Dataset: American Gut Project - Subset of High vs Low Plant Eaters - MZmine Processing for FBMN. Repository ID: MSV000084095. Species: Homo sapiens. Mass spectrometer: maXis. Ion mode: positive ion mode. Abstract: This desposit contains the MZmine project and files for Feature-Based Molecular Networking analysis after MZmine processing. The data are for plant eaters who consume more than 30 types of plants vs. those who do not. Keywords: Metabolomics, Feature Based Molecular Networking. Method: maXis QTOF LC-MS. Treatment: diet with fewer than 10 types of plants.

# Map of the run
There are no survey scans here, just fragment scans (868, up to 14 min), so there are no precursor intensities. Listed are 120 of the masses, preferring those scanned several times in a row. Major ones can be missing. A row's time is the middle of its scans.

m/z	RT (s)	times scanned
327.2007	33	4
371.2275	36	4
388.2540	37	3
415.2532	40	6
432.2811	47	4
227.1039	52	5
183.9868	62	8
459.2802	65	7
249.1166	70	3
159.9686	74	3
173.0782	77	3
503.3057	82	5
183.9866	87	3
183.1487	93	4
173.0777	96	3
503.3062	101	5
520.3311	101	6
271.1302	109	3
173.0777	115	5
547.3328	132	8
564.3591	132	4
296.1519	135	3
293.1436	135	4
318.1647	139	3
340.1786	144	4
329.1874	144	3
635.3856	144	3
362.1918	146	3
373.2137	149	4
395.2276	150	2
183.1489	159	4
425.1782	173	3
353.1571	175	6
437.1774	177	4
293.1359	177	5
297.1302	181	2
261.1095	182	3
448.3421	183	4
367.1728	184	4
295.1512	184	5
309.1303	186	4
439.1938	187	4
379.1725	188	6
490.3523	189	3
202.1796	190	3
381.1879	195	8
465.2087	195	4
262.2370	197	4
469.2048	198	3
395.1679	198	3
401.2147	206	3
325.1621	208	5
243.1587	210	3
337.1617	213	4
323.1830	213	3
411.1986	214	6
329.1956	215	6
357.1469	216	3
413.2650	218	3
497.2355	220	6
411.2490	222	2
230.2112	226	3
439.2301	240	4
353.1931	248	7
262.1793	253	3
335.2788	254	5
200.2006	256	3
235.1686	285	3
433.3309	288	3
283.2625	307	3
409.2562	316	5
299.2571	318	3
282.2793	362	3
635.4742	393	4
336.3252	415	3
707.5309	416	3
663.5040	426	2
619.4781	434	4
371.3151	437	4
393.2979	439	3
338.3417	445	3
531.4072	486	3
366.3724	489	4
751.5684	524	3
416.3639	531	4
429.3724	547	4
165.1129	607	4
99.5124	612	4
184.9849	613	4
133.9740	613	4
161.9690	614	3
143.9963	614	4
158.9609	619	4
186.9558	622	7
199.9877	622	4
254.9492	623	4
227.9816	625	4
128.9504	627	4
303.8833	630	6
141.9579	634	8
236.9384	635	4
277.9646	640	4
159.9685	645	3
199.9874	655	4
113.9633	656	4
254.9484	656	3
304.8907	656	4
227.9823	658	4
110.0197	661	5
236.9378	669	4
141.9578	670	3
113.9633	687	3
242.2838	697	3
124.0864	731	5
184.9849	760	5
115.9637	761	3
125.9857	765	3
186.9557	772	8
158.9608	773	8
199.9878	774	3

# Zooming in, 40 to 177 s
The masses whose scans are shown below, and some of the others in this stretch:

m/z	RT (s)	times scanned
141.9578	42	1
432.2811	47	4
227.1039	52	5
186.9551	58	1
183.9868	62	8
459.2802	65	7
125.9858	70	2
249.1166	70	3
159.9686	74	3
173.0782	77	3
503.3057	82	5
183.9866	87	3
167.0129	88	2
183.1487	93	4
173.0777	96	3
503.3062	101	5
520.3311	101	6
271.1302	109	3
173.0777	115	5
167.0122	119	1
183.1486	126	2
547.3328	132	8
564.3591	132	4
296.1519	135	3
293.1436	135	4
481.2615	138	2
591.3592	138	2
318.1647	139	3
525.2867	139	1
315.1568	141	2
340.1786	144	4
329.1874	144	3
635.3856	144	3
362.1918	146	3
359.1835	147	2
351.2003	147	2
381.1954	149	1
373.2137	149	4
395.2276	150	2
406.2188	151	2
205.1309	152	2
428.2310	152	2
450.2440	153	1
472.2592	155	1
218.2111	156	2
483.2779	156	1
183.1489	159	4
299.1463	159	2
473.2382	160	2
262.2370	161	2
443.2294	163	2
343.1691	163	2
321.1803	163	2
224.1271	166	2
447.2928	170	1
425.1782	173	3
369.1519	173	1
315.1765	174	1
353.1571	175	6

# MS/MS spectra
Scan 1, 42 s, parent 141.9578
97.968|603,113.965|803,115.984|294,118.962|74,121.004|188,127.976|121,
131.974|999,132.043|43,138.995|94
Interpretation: Likely inorganic or metal-containing ion. (p = 0.80)

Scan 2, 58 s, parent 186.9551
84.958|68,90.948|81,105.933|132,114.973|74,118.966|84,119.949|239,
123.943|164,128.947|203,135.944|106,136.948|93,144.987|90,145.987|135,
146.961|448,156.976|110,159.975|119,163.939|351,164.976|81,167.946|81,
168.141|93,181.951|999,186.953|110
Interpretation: Likely inorganic or metal-containing ion. (p = 0.80)

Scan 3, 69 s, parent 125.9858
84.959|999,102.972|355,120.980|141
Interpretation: Probably not a sample metabolite as such: calcium adduct ion, CaC3H4NO2+. (p = 0.65)

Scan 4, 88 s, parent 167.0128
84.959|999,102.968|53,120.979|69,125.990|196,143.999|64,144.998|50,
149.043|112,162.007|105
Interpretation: Likely inorganic or metal-containing ion. (p = 0.80)

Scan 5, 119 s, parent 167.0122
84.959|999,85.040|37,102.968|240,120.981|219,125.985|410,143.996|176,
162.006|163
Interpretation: Probably not a sample metabolite as such: manganese adduct ion, MnC6H10NO+. (p = 0.63)

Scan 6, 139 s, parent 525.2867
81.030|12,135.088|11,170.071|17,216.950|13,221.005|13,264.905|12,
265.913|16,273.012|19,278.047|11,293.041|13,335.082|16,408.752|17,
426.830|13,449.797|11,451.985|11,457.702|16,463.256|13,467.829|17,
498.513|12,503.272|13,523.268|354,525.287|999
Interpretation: Composition C22H46NaO12+; not identified further. Another ion of the same compound would help confirm this.

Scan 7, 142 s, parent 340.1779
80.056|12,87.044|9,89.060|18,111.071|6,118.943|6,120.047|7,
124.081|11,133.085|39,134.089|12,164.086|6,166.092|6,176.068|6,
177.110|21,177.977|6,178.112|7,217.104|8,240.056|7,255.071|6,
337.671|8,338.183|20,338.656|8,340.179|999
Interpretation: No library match. No formula scored well.

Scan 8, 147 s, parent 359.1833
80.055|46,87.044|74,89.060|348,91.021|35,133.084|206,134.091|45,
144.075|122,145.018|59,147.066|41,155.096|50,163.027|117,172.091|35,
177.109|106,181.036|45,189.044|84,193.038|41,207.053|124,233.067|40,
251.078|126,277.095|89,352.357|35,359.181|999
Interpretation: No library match. No formula scored well.

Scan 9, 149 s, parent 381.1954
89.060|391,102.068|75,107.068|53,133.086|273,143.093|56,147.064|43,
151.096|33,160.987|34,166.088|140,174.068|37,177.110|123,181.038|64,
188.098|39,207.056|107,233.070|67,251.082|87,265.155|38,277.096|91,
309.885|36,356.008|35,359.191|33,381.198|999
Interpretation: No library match. No formula scored well.

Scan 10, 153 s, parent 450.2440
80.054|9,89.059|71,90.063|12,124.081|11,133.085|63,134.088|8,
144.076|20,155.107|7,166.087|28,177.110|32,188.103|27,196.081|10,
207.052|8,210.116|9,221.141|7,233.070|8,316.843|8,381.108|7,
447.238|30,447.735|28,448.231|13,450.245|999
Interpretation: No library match. No formula scored well.

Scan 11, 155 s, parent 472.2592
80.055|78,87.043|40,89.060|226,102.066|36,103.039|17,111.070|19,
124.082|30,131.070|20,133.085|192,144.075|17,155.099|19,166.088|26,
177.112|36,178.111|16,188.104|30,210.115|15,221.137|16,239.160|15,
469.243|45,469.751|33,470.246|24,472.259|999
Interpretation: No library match. No formula scored well.

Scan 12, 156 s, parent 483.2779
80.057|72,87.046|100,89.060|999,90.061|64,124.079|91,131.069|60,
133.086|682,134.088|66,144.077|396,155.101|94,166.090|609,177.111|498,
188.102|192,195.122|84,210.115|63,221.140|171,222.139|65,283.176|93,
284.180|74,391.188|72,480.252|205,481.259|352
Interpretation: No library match. No formula scored well.

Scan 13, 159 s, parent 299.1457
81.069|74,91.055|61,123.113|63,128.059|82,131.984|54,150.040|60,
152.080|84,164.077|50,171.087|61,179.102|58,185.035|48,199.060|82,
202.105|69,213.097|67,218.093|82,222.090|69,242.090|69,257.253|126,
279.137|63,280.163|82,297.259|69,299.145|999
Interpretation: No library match. No formula scored well. Precursor loses C6H8O6 to 123.113.

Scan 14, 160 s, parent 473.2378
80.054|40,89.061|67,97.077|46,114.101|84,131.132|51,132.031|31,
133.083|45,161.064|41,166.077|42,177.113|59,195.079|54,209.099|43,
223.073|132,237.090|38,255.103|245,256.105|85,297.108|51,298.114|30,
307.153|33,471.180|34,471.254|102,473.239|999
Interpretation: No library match. No formula scored well.

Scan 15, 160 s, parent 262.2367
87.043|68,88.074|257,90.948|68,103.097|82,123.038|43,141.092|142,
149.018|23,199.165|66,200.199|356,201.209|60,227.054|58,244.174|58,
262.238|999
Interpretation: Composition C14H32NO3+; not identified further. A better scan would help confirm this.

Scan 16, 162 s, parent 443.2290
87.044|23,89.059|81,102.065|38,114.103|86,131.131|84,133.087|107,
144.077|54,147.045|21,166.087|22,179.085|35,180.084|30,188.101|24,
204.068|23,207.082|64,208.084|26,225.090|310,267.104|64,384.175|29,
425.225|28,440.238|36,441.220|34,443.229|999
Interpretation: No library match. No formula scored well.

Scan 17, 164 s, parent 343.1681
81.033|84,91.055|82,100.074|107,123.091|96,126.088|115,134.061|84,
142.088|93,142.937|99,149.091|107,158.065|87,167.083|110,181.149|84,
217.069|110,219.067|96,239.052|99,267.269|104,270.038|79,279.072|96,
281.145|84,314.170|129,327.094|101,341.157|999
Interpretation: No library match. No formula scored well.

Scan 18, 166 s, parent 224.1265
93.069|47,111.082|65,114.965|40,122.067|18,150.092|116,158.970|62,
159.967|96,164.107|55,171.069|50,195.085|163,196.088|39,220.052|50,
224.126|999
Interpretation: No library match. No formula scored well.

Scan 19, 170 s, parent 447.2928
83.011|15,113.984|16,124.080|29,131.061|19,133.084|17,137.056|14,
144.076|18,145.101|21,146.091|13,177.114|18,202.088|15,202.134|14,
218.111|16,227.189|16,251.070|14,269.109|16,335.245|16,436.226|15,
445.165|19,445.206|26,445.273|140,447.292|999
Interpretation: Ion formula probably C21H44NaO8+. Another ion of the same compound would help confirm this.

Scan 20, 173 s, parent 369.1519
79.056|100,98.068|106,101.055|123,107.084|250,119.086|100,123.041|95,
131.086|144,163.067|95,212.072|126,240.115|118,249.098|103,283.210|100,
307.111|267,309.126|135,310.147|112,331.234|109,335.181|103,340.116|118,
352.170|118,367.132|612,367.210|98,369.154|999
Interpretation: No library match. No formula scored well.

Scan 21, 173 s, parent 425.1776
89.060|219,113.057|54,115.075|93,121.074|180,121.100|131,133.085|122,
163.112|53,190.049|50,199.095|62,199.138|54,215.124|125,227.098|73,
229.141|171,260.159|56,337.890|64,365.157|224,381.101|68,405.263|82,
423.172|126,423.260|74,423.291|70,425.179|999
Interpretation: Ion formula probably C19H30NaO9+. (p = 0.59).
Annotated peaks: 89.060 C4H9O2+; 113.057 C4H10NaO2+; 115.075 C6H11O2+; 121.100 C9H13+; 133.085 C6H13O3+; 163.112 C11H15O+; 199.095 C10H15O4+; 215.124 C9H20NaO4+; 229.141 C10H22NaO4+; 365.157 C17H26NaO7+ loss of C2H4O2; 425.179 C19H30NaO9+ (precursor)

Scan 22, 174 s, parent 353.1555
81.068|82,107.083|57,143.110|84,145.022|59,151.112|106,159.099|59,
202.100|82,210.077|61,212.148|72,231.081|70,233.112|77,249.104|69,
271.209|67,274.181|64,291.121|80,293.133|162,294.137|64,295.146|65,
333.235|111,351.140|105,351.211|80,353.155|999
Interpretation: Ion formula probably C16H26NaO7+. A better scan would help confirm this.

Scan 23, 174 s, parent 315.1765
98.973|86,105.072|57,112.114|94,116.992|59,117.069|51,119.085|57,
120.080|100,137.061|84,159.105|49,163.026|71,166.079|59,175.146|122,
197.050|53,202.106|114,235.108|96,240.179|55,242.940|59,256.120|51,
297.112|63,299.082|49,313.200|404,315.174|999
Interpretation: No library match. No formula scored well.

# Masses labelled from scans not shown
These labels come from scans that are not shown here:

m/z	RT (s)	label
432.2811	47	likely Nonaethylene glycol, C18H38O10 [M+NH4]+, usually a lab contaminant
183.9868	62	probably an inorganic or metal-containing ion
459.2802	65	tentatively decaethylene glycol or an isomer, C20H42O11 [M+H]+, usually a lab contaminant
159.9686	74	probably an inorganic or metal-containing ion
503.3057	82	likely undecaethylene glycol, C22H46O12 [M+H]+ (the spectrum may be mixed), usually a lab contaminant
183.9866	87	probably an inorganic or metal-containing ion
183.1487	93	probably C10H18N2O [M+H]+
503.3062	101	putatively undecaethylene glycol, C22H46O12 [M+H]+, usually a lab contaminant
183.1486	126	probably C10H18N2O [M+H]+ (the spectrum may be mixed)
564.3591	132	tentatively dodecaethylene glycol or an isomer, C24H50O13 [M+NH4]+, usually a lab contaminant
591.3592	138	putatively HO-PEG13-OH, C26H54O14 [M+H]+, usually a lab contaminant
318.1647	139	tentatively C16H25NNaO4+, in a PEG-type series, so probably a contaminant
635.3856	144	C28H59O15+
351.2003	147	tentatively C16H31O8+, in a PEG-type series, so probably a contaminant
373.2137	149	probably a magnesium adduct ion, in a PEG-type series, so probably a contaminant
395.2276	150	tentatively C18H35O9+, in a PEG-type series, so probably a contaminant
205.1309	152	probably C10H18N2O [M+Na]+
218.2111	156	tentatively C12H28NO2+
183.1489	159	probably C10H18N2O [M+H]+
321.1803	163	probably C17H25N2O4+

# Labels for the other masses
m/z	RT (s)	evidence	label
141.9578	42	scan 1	probably an inorganic or metal-containing ion
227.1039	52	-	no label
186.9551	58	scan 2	probably an inorganic or metal-containing ion
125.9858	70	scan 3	probably a calcium adduct ion
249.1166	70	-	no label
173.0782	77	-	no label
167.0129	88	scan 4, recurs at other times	probably an inorganic or metal-containing ion (perhaps background, or a peak's tail)
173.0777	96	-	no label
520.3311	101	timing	probably [M+NH4]+ of the molecule that gives 503.3062 (putatively undecaethylene glycol), usually a lab contaminant
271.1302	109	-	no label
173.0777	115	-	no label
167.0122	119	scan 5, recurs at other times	probably a manganese adduct ion (perhaps background, or a peak's tail)
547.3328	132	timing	probably [M+H]+ of the molecule that gives 564.3591 (tentatively dodecaethylene glycol or an isomer), usually a lab contaminant
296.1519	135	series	probably a PEG-type polymer or detergent, in a series with steps of C2H4O
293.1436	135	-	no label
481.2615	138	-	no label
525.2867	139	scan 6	probably C22H46NaO12+
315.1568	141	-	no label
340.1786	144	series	probably a PEG-type polymer or detergent, in a series with steps of C2H4O
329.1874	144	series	probably a PEG-type polymer or detergent, in a series with steps of C2H4O
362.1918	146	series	probably a PEG-type polymer or detergent, in a series with steps of C2H4O
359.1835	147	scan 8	no label
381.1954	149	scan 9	no label
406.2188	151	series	probably a PEG-type polymer or detergent, in a series with steps of C2H4O
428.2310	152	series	probably a PEG-type polymer or detergent, in a series with steps of C2H4O
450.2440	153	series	probably a PEG-type polymer or detergent, in a series with steps of C2H4O
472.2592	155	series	probably a PEG-type polymer or detergent, in a series with steps of C2H4O
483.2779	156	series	probably a PEG-type polymer or detergent, in a series with steps of C2H4O
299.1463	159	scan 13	no label
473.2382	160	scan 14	no label
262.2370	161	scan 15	probably C14H32NO3+
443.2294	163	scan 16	no label
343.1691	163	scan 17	no label
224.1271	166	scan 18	no label
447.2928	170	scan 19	tentatively C21H44NaO8+
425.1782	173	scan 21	tentatively C19H30NaO9+
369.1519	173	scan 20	no label
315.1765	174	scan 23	no label
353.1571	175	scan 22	tentatively C16H26NaO7+

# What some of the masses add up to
- At 101 s, 2 masses probably come from one molecule, putatively undecaethylene glycol (C22H46O12), usually a lab contaminant: 503.3062 [M+H]+ and 520.3311 [M+NH4]+.
- At 132 s, 2 masses probably come from one molecule, tentatively dodecaethylene glycol or an isomer (C24H50O13), usually a lab contaminant: 564.3591 [M+NH4]+ and 547.3328 [M+H]+.